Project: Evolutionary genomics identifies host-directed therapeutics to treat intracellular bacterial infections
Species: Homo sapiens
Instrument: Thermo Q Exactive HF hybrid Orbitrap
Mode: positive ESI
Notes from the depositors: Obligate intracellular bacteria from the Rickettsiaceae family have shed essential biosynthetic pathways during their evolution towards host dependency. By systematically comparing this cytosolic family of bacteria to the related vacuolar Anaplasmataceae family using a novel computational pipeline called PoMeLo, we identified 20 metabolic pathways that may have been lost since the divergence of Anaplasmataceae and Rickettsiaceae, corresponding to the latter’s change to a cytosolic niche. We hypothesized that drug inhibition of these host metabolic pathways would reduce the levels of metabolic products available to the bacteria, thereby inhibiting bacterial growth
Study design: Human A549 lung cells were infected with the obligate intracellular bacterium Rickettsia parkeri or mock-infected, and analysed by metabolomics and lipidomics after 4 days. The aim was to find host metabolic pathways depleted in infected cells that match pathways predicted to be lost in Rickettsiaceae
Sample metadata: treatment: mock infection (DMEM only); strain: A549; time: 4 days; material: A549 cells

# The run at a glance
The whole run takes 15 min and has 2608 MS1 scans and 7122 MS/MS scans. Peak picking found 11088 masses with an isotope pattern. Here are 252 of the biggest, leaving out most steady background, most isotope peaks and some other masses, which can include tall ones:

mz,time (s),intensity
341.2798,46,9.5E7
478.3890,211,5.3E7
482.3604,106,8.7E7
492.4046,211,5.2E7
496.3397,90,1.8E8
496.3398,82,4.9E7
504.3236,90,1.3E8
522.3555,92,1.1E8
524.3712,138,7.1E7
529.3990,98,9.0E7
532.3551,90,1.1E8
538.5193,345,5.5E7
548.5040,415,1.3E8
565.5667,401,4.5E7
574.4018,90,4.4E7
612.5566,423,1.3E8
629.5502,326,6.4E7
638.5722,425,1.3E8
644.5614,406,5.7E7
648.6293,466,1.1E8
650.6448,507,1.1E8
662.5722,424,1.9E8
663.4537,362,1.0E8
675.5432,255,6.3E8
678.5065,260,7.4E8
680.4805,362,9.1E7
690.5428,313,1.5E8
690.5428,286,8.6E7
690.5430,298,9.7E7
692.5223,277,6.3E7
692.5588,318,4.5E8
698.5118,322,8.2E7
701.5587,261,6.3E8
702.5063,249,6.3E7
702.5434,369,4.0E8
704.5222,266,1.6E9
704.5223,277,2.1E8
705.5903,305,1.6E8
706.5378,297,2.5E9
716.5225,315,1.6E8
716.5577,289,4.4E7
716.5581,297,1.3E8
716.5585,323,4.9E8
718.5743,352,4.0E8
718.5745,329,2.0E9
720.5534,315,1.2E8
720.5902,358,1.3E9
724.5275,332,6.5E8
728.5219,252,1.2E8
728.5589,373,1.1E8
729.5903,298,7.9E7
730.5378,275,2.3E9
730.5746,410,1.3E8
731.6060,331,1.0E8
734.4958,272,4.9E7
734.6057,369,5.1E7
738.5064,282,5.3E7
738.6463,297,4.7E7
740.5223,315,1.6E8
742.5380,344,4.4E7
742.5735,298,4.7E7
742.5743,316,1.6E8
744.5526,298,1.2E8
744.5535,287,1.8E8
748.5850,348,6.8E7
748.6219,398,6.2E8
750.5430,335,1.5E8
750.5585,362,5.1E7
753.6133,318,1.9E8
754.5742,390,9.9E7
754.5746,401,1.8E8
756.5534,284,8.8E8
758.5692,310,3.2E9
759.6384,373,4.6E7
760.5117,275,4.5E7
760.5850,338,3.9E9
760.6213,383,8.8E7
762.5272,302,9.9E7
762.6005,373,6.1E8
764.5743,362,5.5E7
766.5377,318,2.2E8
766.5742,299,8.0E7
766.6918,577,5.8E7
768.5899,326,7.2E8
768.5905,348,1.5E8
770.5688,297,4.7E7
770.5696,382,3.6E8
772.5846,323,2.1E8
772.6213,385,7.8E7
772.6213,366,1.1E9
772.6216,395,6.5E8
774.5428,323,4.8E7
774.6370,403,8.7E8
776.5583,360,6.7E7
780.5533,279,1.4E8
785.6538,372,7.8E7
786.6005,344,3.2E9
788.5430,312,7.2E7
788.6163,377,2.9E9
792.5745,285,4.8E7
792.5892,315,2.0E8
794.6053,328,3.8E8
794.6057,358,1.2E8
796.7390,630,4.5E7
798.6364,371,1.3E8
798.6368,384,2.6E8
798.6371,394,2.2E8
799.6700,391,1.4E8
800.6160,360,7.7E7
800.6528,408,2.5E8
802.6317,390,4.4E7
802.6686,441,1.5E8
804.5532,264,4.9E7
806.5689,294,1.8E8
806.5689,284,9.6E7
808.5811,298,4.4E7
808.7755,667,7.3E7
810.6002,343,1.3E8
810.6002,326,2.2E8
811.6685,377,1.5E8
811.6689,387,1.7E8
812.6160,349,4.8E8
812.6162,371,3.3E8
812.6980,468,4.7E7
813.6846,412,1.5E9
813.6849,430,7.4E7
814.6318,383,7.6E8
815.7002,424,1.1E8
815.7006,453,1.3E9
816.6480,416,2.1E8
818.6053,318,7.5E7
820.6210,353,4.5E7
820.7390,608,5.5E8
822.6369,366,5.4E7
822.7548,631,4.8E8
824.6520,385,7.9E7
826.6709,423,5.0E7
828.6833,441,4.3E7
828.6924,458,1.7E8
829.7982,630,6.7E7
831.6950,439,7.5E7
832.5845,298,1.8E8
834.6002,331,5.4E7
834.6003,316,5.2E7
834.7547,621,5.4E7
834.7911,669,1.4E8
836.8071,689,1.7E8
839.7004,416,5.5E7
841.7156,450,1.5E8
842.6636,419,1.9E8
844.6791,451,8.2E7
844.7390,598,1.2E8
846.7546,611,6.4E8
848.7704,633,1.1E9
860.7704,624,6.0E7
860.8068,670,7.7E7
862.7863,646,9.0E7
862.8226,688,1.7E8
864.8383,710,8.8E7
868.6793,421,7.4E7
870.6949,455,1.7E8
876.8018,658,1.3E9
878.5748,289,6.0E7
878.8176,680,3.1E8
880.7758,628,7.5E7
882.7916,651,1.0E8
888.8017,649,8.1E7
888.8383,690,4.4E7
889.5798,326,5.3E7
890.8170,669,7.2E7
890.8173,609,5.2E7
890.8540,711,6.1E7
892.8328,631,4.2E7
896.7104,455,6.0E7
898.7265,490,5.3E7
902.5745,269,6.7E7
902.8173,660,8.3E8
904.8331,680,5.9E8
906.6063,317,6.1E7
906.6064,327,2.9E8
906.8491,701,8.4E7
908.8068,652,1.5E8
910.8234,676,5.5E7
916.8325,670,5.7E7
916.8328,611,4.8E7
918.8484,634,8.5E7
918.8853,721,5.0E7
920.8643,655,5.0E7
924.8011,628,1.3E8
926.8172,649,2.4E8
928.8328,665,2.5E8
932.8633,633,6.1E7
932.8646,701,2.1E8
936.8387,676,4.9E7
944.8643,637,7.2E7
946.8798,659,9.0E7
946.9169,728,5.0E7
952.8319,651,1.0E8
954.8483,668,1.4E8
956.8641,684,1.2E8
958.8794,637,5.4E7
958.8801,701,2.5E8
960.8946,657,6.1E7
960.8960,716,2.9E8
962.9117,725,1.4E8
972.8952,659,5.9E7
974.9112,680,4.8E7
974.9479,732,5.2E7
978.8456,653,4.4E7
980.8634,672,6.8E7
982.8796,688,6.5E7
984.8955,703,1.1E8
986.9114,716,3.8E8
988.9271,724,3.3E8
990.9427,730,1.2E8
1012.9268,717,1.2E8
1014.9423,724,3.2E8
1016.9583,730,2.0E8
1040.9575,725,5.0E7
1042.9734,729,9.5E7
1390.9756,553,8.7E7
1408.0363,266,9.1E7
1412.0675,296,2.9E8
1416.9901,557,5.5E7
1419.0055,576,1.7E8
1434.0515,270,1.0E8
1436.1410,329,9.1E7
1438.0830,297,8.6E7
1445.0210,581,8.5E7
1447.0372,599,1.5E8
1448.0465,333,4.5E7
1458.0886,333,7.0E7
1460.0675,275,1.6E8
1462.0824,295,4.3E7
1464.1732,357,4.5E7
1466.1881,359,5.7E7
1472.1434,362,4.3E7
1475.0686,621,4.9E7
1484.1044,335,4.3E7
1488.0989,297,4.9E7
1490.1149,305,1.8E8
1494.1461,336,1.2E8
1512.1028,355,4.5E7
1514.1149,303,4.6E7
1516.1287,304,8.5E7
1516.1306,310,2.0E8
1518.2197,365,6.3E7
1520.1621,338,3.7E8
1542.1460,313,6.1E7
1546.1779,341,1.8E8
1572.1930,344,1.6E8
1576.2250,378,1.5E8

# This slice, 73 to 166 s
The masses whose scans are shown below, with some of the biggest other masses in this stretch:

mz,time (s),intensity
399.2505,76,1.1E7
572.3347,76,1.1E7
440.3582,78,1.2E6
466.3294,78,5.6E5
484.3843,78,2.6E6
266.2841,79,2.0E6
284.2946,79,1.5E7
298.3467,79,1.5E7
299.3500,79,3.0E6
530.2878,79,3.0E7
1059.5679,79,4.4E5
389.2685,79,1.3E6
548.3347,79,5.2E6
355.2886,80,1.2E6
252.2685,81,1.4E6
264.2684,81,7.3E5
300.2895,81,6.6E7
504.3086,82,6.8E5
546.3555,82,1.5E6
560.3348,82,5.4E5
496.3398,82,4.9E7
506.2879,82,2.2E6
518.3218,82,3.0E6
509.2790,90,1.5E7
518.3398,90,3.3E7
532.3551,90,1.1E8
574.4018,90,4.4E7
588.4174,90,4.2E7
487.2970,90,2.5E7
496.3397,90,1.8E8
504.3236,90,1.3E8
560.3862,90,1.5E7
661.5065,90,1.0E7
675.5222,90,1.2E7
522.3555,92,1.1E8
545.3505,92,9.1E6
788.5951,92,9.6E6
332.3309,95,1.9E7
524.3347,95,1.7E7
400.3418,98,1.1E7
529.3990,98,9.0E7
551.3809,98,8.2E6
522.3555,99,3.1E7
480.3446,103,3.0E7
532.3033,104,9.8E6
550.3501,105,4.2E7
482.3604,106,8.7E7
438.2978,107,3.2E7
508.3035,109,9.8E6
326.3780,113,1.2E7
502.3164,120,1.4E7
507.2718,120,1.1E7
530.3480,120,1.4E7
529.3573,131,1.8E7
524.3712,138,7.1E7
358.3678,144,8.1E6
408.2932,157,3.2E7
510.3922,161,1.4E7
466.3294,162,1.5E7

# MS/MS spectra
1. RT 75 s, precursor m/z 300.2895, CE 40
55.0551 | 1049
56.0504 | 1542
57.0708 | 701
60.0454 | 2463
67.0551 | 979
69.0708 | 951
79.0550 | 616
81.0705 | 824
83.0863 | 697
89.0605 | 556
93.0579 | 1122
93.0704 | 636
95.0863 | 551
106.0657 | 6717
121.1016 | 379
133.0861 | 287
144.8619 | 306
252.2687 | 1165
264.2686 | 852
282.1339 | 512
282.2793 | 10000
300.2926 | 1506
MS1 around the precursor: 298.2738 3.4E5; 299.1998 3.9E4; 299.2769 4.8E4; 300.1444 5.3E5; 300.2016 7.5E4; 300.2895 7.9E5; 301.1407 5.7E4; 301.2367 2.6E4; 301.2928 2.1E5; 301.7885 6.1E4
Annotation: Likely formula C18H37NO2 ([M+H]+, ion C18H38NO2+).

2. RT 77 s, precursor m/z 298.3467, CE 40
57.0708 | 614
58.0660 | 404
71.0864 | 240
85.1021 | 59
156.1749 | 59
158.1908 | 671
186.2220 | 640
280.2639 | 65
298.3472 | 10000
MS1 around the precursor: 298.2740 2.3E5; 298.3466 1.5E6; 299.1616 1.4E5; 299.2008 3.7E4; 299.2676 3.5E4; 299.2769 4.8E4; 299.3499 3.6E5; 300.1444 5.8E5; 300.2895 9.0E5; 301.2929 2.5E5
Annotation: Composition C20H44N+; not identified further. (p = 1.00). Likely class: Organonitrogen compounds.
Assigned peaks:
  298.3472: precursor
  186.2220: C12H28N+ (loss of C8H16)
  158.1908: C10H24N+ (loss of C10H20)
  156.1749: C10H22N+ (loss of C10H22)
  85.1021: C6H13+
  71.0864: C5H11+
  58.0660: C3H8N+
  57.0708: C4H9+

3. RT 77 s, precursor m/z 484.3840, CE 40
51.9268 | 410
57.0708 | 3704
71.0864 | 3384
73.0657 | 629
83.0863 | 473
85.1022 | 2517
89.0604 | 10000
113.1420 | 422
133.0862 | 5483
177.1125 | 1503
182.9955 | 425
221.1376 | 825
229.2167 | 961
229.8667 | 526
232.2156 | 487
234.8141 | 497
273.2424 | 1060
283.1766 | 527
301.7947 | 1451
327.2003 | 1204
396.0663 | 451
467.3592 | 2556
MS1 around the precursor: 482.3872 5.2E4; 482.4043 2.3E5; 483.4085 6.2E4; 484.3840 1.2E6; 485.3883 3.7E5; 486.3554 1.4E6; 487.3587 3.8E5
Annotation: Tentatively CCCCCCCCCCOCCOCCOCCOCCOCCOCCOCCO or a related isomer (C24H50O8, [M+NH4]+). (p = 0.66). Likely class: Organooxygen compounds.
Assigned peaks:
  467.3592: C24H51O8+ (loss of NH3)
  283.1766: C12H27O7+
  229.2167: C14H29O2+
  177.1125: C8H17O4+
  133.0862: C6H13O3+
  89.0604: C4H9O2+
  85.1022: C6H13+
  83.0863: C6H11+
  73.0657: C4H9O+
  71.0864: C5H11+
  57.0708: C4H9+

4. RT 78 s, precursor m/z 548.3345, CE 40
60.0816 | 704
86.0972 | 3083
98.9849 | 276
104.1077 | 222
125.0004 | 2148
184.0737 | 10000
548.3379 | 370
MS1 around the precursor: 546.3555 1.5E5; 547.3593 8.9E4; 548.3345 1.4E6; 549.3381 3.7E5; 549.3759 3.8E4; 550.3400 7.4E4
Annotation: Composition C27H51NO8P+; not identified further. (p = 0.94).
Assigned peaks:
  548.3379: precursor
  184.0737: C5H15NO4P+
  125.0004: C2H6O4P+
  86.0972: C5H12N+
  60.0816: C3H10N+

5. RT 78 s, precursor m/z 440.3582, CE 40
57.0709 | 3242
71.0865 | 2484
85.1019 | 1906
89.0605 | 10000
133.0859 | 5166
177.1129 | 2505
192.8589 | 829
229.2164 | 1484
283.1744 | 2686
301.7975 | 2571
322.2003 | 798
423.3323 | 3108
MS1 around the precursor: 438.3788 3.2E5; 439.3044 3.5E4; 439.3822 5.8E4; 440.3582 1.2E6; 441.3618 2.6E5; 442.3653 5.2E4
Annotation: Likely formula C22H46O7 ([M+NH4]+, ion C22H50NO7+). (p = 0.94). Likely class: Organooxygen compounds.
Possible structures for C22H46O7 [M+NH4]+ (probability):
  CCCCCCCCCCOCCOCCOCCOCCOCCOCCO (0.45)
  CC(C)CCCCCCCOCCOCCOCCOCCOCCOCCO (0.06)
  other (0.49)
Assigned peaks:
  177.1129: C8H17O4+
  133.0859: C6H13O3+
  89.0605: C4H9O2+
  85.1019: C6H13+
  71.0865: C5H11+
  57.0709: C4H9+

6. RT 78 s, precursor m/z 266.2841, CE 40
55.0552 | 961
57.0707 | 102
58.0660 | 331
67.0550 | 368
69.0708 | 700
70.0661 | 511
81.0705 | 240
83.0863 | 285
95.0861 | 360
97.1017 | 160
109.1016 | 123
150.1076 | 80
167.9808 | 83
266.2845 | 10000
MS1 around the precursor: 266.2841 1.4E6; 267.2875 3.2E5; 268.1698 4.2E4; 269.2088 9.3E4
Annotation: Composition C18H36N+; not identified further. Possibly formed in the source. (p = 1.00).
Assigned peaks:
  266.2845: precursor
  109.1016: C8H13+ (loss of C10H23N)
  97.1017: C7H13+ (loss of C11H23N)
  95.0861: C7H11+ (loss of C11H25N)
  83.0863: C6H11+ (loss of C12H25N)
  81.0705: C6H9+ (loss of C12H27N)
  70.0661: C4H8N+ (loss of C14H28)
  69.0708: C5H9+ (loss of C13H27N)
  67.0550: C5H7+ (loss of C13H29N)
  58.0660: C3H8N+
  57.0707: C4H9+
  55.0552: C4H7+

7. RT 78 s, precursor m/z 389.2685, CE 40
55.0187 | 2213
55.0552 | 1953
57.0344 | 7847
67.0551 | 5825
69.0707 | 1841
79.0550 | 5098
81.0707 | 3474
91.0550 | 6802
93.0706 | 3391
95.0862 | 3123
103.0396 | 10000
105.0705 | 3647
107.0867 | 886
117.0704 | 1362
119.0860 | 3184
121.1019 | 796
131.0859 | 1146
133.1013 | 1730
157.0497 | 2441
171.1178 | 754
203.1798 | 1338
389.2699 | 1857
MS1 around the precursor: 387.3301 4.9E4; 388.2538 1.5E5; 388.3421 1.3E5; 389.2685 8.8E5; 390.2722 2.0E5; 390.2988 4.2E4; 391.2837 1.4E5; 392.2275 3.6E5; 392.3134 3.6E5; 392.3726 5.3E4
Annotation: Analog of FA 20:4 amide of threonine; mass difference -17.0265, -H3N. Ion formula C24H37O4+. The link is tentative.
Assigned peaks:
  389.2699: precursor
  203.1798: C15H23+ (loss of C9H14O4)
  171.1178: C13H15+
  133.1013: C10H13+
  131.0859: C10H11+
  121.1019: C9H13+
  119.0860: C9H11+
  117.0704: C9H9+
  107.0867: C8H11+
  105.0705: C8H9+
  103.0396: C4H7O3+
  95.0862: C7H11+
  93.0706: C7H9+
  91.0550: C7H7+
  81.0707: C6H9+
  79.0550: C6H7+
  69.0707: C5H9+
  67.0551: C5H7+
  57.0344: C3H5O+
  55.0552: C4H7+

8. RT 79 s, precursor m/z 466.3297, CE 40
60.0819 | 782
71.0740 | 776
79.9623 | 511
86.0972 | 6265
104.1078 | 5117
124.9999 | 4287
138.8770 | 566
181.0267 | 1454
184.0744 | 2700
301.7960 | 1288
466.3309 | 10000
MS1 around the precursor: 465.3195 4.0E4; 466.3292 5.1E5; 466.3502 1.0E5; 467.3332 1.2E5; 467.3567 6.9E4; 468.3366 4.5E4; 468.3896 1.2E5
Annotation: Lipid LPC O-15:1 (C23H48NO6P, [M+H]+); chains and positions are not fixed. (p = 0.98).
Assigned peaks:
  466.3309: precursor
  184.0744: C5H15NO4P+
  181.0267: C5H10O5P+
  124.9999: C2H6O4P+
  104.1078: C5H14NO+
  86.0972: C5H12N+
  60.0819: C3H10N+

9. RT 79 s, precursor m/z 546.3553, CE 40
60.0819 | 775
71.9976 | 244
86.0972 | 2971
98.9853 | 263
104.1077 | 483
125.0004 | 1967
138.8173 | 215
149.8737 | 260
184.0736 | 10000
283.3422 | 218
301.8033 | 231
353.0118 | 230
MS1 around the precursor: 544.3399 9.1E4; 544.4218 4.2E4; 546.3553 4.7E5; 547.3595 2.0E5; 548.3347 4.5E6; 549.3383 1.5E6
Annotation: Fragments are those of a lysophosphatidylcholine. Mass fits LPC 20:3, C28H52NO7P, as [M+H]+. The chain is known only by its carbons and double bonds.
Assigned peaks:
  184.0736: C5H15NO4P+
  125.0004: C2H6O4P+
  104.1077: C5H14NO+
  86.0972: C5H12N+
  60.0819: C3H10N+

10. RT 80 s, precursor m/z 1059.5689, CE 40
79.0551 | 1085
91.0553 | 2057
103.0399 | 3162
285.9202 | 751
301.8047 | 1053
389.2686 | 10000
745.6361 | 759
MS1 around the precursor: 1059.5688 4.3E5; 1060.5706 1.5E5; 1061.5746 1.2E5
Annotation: Best ion formula, uncertain: C52H89N2O16P2+. Another ion of the same compound would help confirm this.

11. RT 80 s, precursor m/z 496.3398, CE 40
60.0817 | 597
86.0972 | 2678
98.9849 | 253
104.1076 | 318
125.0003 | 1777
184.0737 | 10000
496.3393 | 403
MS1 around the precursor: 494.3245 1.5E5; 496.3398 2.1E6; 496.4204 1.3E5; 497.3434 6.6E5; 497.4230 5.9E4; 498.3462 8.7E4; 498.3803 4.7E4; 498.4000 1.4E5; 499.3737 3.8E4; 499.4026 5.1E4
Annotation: [M+H]+ of LPC 16:0, C24H50NO7P (rule-based lipid annotation).
Assigned peaks:
  496.3393: precursor
  184.0737: C5H15NO4P+
  125.0003: C2H6O4P+
  86.0972: C5H12N+
  60.0817: C3H10N+

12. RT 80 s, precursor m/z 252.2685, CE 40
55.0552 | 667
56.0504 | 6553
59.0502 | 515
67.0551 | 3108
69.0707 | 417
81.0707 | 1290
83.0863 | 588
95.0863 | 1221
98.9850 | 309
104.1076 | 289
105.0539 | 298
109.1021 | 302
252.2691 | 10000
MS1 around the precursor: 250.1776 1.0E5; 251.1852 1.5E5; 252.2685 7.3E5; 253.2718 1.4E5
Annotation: Composition C17H34N+; not identified further. (p = 0.99).
Assigned peaks:
  252.2691: precursor
  109.1021: C8H13+ (loss of C9H21N)
  95.0863: C7H11+ (loss of C10H23N)
  83.0863: C6H11+ (loss of C11H23N)
  81.0707: C6H9+ (loss of C11H25N)
  69.0707: C5H9+ (loss of C12H25N)
  67.0551: C5H7+ (loss of C12H27N)
  56.0504: C3H6N+ (loss of C14H28)
  55.0552: C4H7+ (loss of C13H27N)

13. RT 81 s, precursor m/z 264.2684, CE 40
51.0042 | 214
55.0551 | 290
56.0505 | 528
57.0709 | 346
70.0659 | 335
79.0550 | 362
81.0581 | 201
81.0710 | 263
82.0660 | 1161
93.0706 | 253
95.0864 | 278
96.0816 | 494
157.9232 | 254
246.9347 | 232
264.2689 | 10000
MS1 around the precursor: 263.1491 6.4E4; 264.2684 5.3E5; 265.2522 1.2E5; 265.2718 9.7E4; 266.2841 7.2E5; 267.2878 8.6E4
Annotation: Elutes with scan 1, and together they fit one molecule, C18H37NO2, as [M+H]+ there and [M+H-2H2O]+ here. So this ion is probably C18H34N+.
Assigned peaks:
  264.2689: precursor
  96.0816: C6H10N+ (loss of C12H24)
  95.0864: C7H11+ (loss of C11H23N)
  93.0706: C7H9+ (loss of C11H25N)
  82.0660: C5H8N+ (loss of C13H26)
  81.0710: C6H9+ (loss of C12H25N)
  79.0550: C6H7+ (loss of C12H27N)
  70.0659: C4H8N+ (loss of C14H26)
  57.0709: C4H9+
  56.0505: C3H6N+
  55.0551: C4H7+

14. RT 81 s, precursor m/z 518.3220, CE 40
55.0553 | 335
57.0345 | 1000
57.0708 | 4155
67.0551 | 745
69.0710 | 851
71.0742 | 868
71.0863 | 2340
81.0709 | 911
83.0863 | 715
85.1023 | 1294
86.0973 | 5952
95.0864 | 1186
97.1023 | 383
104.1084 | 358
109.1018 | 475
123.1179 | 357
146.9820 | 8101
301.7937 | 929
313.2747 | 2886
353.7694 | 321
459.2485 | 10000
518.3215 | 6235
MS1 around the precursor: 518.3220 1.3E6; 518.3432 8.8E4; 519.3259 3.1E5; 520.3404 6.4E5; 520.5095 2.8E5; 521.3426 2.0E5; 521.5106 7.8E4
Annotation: Elutes with scan 11, and together they fit one molecule, C24H50NO7P, as [M+H]+ there and [M+Na]+ here. Going by this scan only: Fragments with one fitting formula: 95.0864 C7H11+, 86.0973 C5H12N+, 85.1023 C6H13+, 83.0863 C6H11+, 81.0709 C6H9+, 71.0863 C5H11+, 67.0551 C5H7+.

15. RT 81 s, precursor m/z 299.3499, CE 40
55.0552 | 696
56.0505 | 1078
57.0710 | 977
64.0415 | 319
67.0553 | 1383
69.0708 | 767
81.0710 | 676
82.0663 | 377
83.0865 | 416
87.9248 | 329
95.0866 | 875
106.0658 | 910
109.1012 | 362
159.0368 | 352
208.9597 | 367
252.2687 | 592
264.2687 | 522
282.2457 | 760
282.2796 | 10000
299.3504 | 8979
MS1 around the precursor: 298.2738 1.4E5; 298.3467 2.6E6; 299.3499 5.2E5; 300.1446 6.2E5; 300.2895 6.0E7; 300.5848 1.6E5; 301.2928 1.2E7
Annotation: Composition C20H44N+; not identified further. The selected precursor is its M+1 isotope peak.

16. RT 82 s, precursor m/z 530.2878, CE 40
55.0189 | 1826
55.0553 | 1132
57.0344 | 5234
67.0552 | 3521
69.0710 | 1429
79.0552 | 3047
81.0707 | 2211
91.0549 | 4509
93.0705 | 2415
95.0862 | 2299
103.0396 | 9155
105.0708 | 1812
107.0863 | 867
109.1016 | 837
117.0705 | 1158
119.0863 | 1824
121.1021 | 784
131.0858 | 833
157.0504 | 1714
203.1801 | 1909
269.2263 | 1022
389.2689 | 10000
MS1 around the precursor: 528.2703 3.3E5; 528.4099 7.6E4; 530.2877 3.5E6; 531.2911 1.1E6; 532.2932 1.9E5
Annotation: Composition C26H45NO8P+; not identified further. (p = 0.92). Likely class: Glycerophospholipids.
Assigned peaks:
  203.1801: C15H23+
  157.0504: C7H9O4+
  131.0858: C10H11+
  121.1021: C9H13+
  119.0863: C9H11+
  117.0705: C9H9+
  109.1016: C8H13+
  107.0863: C8H11+
  105.0708: C8H9+
  103.0396: C4H7O3+
  95.0862: C7H11+
  93.0705: C7H9+
  91.0549: C7H7+
  81.0707: C6H9+
  79.0552: C6H7+
  69.0710: C5H9+
  67.0552: C5H7+
  57.0344: C3H5O+
  55.0553: C4H7+
  55.0189: C3H3O+

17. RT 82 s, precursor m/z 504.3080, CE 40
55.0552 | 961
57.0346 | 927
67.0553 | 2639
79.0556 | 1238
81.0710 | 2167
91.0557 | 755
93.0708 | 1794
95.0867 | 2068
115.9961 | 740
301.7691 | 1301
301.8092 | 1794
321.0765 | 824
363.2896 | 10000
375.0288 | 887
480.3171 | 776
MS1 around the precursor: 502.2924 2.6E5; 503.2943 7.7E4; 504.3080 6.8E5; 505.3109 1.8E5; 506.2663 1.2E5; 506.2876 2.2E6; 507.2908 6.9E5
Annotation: Fragments are those of a lysophosphatidylethanolamine. Mass fits LPE 20:3, C25H46NO7P, as [M+H]+. Double-bond position and branching are not determined.
Assigned peaks:
  95.0867: C7H11+
  93.0708: C7H9+
  91.0557: C7H7+
  81.0710: C6H9+
  79.0556: C6H7+
  67.0553: C5H7+
  57.0346: C3H5O+
  55.0552: C4H7+

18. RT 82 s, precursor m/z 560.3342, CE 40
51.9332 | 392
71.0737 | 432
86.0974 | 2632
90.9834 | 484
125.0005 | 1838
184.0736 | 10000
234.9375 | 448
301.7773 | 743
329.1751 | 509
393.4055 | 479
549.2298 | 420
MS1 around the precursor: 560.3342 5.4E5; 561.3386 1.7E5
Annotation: Composition C28H51NO8P+; not identified further. (p = 0.97). Likely class: Glycerophospholipids.
Assigned peaks:
  329.1751: C13H30O7P+
  184.0736: C5H15NO4P+
  125.0005: C2H6O4P+
  86.0974: C5H12N+

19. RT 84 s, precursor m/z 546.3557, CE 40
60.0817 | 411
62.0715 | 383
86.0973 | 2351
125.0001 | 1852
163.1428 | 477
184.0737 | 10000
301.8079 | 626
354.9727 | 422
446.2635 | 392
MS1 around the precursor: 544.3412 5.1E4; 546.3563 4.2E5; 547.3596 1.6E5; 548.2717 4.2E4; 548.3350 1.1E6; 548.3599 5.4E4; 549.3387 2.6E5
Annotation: Likely formula C28H52NO7P ([M+H]+, ion C28H53NO7P+). (p = 0.74). Likely class: Glycerophospholipids.
Assigned peaks:
  184.0737: C5H15NO4P+
  125.0001: C2H6O4P+
  86.0973: C5H12N+
  60.0817: C3H10N+

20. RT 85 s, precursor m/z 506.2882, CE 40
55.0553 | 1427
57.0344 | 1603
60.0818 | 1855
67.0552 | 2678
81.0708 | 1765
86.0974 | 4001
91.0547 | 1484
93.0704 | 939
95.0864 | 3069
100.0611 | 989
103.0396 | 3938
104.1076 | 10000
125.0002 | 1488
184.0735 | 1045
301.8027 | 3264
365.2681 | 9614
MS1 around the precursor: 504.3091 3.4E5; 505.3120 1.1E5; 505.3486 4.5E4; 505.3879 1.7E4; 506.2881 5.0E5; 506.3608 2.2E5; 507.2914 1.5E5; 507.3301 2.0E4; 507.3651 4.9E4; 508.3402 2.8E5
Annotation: Best ion formula, uncertain: C24H45NO8P+. (p = 0.53).
Assigned peaks:
  184.0735: C5H15NO4P+
  125.0002: C2H6O4P+
  104.1076: C5H14NO+
  103.0396: C4H7O3+
  95.0864: C7H11+
  93.0704: C7H9+
  91.0547: C7H7+
  86.0974: C5H12N+
  81.0708: C6H9+
  67.0552: C5H7+
  60.0818: C3H10N+
  57.0344: C3H5O+
  55.0553: C4H7+

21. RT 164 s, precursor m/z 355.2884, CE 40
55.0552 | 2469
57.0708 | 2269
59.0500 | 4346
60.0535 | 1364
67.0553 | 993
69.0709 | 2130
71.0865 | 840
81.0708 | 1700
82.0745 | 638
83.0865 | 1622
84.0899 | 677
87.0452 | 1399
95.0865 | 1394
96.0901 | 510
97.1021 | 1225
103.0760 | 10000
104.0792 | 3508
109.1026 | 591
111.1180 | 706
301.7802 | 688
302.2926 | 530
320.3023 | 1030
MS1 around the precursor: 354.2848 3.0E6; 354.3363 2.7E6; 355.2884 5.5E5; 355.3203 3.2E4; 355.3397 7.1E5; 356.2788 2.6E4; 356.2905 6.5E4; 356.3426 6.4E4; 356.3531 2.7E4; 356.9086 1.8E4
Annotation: Likely formula C17H36O6 ([M+NH4]+, ion C17H40NO6+). (p = 0.88) Likely class: Organooxygen compounds. The selected precursor is its M+1 isotope peak. The spectrum may be mixed.

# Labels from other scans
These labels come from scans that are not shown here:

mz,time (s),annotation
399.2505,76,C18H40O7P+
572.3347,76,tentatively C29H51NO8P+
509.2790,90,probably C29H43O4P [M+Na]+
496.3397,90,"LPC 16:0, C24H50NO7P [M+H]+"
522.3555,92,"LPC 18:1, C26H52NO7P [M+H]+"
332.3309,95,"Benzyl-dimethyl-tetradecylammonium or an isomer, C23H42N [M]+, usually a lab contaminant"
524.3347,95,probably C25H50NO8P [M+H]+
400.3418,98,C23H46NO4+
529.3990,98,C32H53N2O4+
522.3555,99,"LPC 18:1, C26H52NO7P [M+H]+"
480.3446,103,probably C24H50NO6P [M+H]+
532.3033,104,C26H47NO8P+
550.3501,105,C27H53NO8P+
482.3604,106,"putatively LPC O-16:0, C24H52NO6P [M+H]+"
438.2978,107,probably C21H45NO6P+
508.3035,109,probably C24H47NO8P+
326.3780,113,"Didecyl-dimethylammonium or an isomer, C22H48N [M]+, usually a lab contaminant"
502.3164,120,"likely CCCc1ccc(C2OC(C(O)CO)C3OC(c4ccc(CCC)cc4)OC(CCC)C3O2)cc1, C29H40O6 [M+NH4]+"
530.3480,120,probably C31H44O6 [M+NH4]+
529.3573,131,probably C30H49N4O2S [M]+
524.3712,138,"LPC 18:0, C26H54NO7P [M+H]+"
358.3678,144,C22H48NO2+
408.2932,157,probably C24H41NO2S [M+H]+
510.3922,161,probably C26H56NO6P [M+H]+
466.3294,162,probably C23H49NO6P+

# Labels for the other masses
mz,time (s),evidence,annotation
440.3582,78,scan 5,probably C22H46O7 [M+NH4]+
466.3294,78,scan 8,"LPC O-15:1, C23H48NO6P [M+H]+"
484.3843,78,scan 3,"tentatively CCCCCCCCCCOCCOCCOCCOCCOCCOCCOCCO or an isomer, C24H50O8 [M+NH4]+, usually a lab contaminant"
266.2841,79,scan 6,C18H36N+
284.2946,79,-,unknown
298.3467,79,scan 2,C20H44N+
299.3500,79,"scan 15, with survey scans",probably an isotope peak of 298.3467
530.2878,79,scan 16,C26H45NO8P+
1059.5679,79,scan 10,tentatively C52H89N2O16P2+
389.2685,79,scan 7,C24H37O4+
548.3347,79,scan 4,C27H51NO8P+
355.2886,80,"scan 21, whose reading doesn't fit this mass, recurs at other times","unknown (perhaps background, or a peak's tail)"
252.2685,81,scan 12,C17H34N+
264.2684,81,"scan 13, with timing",probably [M+H-2H2O]+ of the molecule that gives 300.2895 (C18H37NO2)
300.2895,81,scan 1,probably C18H37NO2 [M+H]+
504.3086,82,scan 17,"LPE 20:3, C25H46NO7P [M+H]+"
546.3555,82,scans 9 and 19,"LPC 20:3, C28H52NO7P [M+H]+"
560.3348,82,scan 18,C28H51NO8P+
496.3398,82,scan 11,"LPC 16:0, C24H50NO7P [M+H]+"
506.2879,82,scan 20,tentatively C24H45NO8P+
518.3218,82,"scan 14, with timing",probably [M+Na]+ of the molecule that gives 496.3398 (LPC 16:0)
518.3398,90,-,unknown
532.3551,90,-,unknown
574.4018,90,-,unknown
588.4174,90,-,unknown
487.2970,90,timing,probably [M+H]+ of the molecule that gives 509.2790 (C29H43O4P)
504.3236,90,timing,probably [M+NH4]+ of the molecule that gives 509.2790 (C29H43O4P)
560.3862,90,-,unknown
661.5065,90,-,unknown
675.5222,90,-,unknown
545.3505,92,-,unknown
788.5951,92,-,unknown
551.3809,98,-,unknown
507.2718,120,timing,probably [M+Na]+ of the molecule that gives 502.3164 (C29H40O6)

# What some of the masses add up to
- At 81 s, 2 masses probably come from one molecule, C18H37NO2: 300.2895 [M+H]+ and 264.2684 [M+H-2H2O]+.
- At 82 s, 2 masses probably come from one molecule, LPC 16:0 (C24H50NO7P): 496.3398 [M+H]+ and 518.3218 [M+Na]+.
- At 90 s, 3 masses probably come from one molecule, C29H43O4P: 509.2790 [M+Na]+, 487.2970 [M+H]+ and 504.3236 [M+NH4]+.
- At 120 s, 2 masses probably come from one molecule, likely CCCc1ccc(C2OC(C(O)CO)C3OC(c4ccc(CCC)cc4)OC(CCC)C3O2)cc1 (C29H40O6): 502.3164 [M+NH4]+ and 507.2718 [M+Na]+.